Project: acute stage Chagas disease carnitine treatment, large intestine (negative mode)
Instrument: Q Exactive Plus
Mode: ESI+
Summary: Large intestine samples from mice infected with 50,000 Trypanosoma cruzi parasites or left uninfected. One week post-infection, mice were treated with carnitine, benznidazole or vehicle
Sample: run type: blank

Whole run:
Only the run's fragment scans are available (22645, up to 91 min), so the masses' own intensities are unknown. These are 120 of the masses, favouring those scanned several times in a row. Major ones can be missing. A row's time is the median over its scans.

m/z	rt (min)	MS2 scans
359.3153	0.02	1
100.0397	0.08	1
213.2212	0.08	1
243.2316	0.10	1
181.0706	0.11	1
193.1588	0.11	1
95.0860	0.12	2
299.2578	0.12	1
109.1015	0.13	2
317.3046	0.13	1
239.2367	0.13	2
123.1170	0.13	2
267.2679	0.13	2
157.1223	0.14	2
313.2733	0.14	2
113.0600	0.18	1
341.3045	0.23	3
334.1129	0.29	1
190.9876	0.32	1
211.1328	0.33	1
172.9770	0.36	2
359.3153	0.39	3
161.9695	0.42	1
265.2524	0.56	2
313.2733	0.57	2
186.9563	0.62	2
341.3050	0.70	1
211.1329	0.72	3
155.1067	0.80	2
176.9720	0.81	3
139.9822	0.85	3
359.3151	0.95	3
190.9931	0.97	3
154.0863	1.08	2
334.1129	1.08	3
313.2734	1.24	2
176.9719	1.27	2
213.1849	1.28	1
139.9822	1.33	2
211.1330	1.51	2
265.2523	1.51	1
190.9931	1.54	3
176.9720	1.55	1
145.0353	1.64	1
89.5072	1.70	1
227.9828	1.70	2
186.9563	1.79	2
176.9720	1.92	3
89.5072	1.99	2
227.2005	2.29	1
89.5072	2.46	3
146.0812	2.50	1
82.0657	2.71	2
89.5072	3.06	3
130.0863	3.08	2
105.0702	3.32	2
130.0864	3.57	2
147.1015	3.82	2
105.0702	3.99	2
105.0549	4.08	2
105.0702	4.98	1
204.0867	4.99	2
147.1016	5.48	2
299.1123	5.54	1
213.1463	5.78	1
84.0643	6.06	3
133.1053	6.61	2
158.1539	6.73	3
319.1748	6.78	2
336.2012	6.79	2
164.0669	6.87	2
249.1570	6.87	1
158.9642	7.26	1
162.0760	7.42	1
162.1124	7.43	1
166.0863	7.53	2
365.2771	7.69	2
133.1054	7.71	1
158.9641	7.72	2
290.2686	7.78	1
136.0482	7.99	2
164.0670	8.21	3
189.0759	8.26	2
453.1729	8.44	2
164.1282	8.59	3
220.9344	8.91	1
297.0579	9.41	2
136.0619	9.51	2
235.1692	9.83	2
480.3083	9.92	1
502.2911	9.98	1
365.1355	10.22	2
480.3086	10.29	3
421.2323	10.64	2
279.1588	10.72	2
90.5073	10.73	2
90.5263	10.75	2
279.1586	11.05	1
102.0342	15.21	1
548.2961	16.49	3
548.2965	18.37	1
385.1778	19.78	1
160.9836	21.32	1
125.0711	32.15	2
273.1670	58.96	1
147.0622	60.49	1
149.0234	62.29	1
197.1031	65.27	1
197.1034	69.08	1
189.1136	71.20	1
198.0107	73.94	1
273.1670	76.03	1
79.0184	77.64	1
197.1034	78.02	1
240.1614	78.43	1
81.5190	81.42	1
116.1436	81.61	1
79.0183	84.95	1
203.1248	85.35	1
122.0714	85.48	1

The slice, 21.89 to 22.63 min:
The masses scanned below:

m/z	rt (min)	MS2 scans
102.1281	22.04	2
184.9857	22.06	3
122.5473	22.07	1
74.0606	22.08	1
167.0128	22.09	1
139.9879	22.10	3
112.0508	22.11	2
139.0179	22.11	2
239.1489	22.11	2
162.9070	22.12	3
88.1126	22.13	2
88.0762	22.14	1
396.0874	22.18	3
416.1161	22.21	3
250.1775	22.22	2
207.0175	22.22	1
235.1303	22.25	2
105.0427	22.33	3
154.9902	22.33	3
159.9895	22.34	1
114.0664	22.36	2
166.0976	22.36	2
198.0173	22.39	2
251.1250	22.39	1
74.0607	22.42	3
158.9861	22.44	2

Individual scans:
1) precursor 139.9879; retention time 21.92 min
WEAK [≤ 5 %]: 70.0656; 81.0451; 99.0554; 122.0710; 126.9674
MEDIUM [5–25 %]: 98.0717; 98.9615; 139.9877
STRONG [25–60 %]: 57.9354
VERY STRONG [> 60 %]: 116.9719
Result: Reads as inorganic or metal-containing ion. This scan alone may not settle the call.

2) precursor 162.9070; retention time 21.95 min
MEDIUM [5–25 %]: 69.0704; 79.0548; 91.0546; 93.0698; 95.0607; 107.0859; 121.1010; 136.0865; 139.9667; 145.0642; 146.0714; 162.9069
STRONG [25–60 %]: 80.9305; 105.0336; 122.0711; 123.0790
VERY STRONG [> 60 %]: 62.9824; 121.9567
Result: No annotation.

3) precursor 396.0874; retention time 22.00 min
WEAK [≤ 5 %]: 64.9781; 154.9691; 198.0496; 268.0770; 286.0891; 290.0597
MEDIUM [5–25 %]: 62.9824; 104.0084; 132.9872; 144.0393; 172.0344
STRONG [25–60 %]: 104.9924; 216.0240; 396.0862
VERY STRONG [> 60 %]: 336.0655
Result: Mass differences fit C2H4O2 to 336.0655, C6H12O6 to 216.0240.

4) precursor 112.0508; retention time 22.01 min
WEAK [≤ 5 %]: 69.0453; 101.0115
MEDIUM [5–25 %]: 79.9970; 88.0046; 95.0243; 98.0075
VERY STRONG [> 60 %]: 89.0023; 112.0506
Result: Best ion formula, uncertain: C4H6N3O+. Some main peaks are unassigned, so the spectrum may be mixed.

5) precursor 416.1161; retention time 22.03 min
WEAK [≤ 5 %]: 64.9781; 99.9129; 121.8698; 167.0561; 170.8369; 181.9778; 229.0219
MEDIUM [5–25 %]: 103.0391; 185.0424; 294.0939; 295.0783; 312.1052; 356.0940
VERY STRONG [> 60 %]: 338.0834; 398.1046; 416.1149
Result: Likely formula C15H23NO11 ([M+Na]+, ion C15H23NNaO11+).

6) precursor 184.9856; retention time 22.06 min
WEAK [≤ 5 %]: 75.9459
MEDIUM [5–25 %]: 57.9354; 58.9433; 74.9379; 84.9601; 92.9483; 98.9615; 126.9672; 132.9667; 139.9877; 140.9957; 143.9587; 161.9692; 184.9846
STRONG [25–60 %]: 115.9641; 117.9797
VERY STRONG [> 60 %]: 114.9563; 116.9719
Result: Reads as inorganic or metal-containing ion.

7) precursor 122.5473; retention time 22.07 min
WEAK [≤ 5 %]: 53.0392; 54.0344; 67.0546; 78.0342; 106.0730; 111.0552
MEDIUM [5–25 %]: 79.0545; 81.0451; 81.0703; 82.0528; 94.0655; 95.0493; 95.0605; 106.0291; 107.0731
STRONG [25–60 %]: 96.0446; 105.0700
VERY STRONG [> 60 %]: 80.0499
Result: No annotation.

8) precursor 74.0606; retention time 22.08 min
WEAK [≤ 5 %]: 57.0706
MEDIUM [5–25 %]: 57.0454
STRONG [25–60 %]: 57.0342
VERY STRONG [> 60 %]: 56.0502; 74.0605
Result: Best ion formula, uncertain: C3H8NO+.
Chance of each structure for C3H7NO [M+H]+: 2-aminoprop-2-en-1-ol, C=C(N)CO, p=9% | N-Methylacetamide, CNC(C)=O, p=8% | Propanamide, CCC(N)=O, p=7% | Aminoacetone, CC(=O)CN, p=6% | 3-aminoprop-2-en-1-ol, NC=CCO, p=6% | none of these, p=64%
Peaks: 56.0502: C3H6N+ (H2O lost) | 57.0342: C3H5O+ (NH3 lost) | 74.0605: precursor

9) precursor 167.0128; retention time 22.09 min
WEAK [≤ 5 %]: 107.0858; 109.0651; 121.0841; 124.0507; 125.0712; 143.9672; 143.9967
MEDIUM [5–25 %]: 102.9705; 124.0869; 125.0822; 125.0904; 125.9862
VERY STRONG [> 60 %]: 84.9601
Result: Reads as inorganic or metal-containing ion.

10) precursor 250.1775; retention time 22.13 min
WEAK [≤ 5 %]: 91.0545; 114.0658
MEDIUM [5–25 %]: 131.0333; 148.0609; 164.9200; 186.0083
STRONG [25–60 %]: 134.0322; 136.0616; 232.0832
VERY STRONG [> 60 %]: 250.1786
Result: Low-mass fragments fit 148.0609 C5H10NO4+, 136.0616 C5H6N5+. Possible markers: 136.0616 (protonated adenine).

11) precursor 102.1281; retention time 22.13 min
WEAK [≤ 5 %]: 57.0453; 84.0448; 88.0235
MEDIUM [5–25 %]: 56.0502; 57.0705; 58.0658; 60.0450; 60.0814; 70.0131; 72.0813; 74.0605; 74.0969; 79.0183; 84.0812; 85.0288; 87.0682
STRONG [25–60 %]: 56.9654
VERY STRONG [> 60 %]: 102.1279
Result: Mass differences fit C2H4 to 74.0969, C3H6 to 60.0814, C2H7N to 57.0705. Low-mass fragments fit 74.0969 C4H12N+.

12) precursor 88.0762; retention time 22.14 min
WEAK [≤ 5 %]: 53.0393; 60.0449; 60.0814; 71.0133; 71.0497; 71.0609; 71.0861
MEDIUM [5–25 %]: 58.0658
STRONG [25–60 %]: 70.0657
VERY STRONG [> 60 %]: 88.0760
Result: Likely formula C4H9NO ([M+H]+, ion C4H10NO+).
Chance of each structure for C4H9NO [M+H]+: 2-methylazetidin-2-ol, CC1(O)CCN1, p=7% | 3-aminobut-3-en-2-ol, C=C(N)C(C)O, p=5% | 1-imino-2-methylpropan-2-ol, CC(C)(O)C=N, p=3% | none of these, p=85%
Peaks: 53.0393: C4H5+ (H2O + NH3 lost) | 58.0658: C3H8N+ (CH2O lost) | 60.0449: C2H6NO+ (C2H4 lost) | 60.0814: C3H10N+ (CO lost) | 70.0657: C4H8N+ (H2O lost) | 71.0497: C4H7O+ (NH3 lost) | 88.0760: precursor

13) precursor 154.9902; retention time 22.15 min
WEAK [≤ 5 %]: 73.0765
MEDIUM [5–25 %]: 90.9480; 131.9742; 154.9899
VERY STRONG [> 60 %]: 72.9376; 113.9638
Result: Reads as inorganic or metal-containing ion.

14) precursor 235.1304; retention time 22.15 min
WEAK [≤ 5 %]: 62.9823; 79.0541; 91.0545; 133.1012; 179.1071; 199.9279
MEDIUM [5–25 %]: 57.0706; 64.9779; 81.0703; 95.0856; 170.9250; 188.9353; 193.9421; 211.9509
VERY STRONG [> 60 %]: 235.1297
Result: Best ion formula, uncertain: C12H20NaO3+. This spectrum alone may not be enough to confirm it.

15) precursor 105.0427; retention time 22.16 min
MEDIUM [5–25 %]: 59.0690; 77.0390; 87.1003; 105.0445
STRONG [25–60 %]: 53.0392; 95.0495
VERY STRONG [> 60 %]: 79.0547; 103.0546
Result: Unassigned.

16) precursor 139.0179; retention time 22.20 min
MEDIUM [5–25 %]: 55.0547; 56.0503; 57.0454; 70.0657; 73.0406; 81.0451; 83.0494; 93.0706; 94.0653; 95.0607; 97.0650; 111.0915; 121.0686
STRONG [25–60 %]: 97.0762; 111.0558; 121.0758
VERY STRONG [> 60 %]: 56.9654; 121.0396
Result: Unassigned.

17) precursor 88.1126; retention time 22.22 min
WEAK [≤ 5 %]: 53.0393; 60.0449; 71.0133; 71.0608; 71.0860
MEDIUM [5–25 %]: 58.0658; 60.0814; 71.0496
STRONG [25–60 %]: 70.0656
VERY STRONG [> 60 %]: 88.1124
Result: Likely formula C5H13N ([M+H]+, ion C5H14N+).

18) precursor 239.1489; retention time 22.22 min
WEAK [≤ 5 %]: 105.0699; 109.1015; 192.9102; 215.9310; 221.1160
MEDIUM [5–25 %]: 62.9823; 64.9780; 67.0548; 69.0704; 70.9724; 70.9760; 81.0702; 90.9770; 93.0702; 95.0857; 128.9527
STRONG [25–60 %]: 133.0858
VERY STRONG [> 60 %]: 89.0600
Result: Best ion formula, uncertain: C10H23O6+.
Chance of each structure for C10H22O6 [M+H]+: pentaethylene glycol, OCCOCCOCCOCCOCCO, p=32% | none of these, p=68%
Peaks: 67.0548: C5H7+ | 69.0704: C5H9+ | 81.0702: C6H9+ | 89.0600: C4H9O2+ | 93.0702: C7H9+ | 95.0857: C7H11+ | 105.0699: C8H9+ | 109.1015: C8H13+ | 133.0858: C6H13O3+

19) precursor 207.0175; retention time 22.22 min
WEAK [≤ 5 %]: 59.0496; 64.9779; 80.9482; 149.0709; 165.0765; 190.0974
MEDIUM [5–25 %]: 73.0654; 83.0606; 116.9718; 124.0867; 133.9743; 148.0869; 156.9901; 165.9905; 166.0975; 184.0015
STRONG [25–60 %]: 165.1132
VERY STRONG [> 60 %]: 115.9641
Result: Low-mass fragments fit 83.0606 C4H7N2+.

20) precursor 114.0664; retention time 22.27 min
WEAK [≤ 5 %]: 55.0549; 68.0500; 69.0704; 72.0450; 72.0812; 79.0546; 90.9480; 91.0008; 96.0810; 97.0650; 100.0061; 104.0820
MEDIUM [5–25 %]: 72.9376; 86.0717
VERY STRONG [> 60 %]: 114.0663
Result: Tentatively Creatinine, CN1CC(=O)NC1=N or a related isomer (C4H7N3O, [M+H]+).

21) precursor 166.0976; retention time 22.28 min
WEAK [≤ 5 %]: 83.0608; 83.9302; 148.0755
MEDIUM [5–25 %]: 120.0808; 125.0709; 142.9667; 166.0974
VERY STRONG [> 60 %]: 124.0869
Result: Likely formula C8H11N3O ([M+H]+, ion C8H12N3O+). Likely class: Organonitrogen compounds.
Peaks: 124.0869: C6H10N3+ (C2H2O lost) | 125.0709: C6H9N2O+ (C2H3N lost) | 166.0974: precursor

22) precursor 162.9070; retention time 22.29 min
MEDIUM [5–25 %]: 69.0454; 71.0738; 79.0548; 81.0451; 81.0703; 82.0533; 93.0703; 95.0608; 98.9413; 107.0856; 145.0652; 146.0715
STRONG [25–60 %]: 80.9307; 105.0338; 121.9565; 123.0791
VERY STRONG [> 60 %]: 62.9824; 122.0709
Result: Not annotated.

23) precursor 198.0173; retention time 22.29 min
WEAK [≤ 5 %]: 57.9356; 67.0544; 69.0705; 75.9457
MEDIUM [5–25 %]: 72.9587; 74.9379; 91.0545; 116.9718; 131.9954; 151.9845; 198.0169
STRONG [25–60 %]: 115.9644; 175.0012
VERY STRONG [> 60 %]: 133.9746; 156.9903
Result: Reads as inorganic or metal-containing ion.

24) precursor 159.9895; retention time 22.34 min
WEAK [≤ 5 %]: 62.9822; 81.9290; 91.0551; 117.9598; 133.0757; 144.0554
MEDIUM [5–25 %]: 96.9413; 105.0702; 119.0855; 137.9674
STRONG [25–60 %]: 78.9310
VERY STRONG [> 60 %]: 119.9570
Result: Reads as inorganic or metal-containing ion.

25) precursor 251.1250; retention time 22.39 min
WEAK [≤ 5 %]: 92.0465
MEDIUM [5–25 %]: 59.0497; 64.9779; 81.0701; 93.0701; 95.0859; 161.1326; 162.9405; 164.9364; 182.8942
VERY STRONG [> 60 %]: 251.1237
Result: Low-mass fragments fit 95.0859 C7H11+, 93.0701 C7H9+, 81.0701 C6H9+.

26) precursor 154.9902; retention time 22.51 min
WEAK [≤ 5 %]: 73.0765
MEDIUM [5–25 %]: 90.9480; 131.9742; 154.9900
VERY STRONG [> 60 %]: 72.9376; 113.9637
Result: Reads as inorganic or metal-containing ion.

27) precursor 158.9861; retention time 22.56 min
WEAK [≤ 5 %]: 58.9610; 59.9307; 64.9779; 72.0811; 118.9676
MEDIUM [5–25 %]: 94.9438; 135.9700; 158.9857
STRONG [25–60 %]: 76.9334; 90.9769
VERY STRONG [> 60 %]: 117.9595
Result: Reads as inorganic or metal-containing ion.

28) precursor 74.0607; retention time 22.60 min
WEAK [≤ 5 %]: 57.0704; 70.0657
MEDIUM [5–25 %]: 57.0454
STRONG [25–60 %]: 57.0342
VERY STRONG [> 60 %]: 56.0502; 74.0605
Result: Best ion formula, uncertain: C3H8NO+.
Chance of each structure for C3H7NO [M+H]+: 2-aminoprop-2-en-1-ol, C=C(N)CO, p=9% | N-Methylacetamide, CNC(C)=O, p=8% | Propanamide, CCC(N)=O, p=7% | Aminoacetone, CC(=O)CN, p=6% | 3-aminoprop-2-en-1-ol, NC=CCO, p=6% | none of these, p=64%
Peaks: 56.0502: C3H6N+ (H2O lost) | 57.0342: C3H5O+ (NH3 lost) | 74.0605: precursor

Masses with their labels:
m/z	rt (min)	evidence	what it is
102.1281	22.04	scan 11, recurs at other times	no label (perhaps background, or a peak's tail)
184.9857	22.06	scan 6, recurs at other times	probably an inorganic or metal-containing ion (perhaps background, or a peak's tail)
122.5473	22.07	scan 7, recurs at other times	no label (perhaps background, or a peak's tail)
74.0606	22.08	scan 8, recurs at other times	tentatively C3H8NO+ (perhaps background, or a peak's tail)
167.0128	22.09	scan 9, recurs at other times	probably an inorganic or metal-containing ion (perhaps background, or a peak's tail)
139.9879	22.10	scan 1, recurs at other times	probably an inorganic or metal-containing ion (perhaps background, or a peak's tail)
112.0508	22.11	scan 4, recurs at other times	tentatively C4H6N3O+ (the spectrum may be mixed) (perhaps background, or a peak's tail)
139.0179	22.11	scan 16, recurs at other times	no label (perhaps background, or a peak's tail)
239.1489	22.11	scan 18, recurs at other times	tentatively C10H23O6+ (perhaps background, or a peak's tail)
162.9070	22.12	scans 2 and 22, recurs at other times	no label (perhaps background, or a peak's tail)
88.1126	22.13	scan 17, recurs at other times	probably C5H13N [M+H]+ (perhaps background, or a peak's tail)
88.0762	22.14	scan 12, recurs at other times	probably C4H9NO [M+H]+ (perhaps background, or a peak's tail)
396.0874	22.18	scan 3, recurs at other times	no label (perhaps background, or a peak's tail)
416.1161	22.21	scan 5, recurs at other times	probably C15H23NO11 [M+Na]+ (perhaps background, or a peak's tail)
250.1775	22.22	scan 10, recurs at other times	no label (perhaps background, or a peak's tail)
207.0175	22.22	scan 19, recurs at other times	no label (perhaps background, or a peak's tail)
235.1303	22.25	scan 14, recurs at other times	tentatively C12H20NaO3+ (perhaps background, or a peak's tail)
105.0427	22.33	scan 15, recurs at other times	no label (perhaps background, or a peak's tail)
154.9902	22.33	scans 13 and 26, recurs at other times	probably an inorganic or metal-containing ion (perhaps background, or a peak's tail)
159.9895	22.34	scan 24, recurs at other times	probably an inorganic or metal-containing ion (perhaps background, or a peak's tail)
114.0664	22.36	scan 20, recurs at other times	tentatively Creatinine or an isomer, C4H7N3O [M+H]+ (perhaps background, or a peak's tail)
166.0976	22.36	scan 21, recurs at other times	probably C8H11N3O [M+H]+ (perhaps background, or a peak's tail)
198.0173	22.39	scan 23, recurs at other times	probably an inorganic or metal-containing ion (perhaps background, or a peak's tail)
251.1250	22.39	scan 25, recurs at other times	no label (perhaps background, or a peak's tail)
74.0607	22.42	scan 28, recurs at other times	tentatively C3H8NO+ (perhaps background, or a peak's tail)
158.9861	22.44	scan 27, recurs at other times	probably an inorganic or metal-containing ion (perhaps background, or a peak's tail)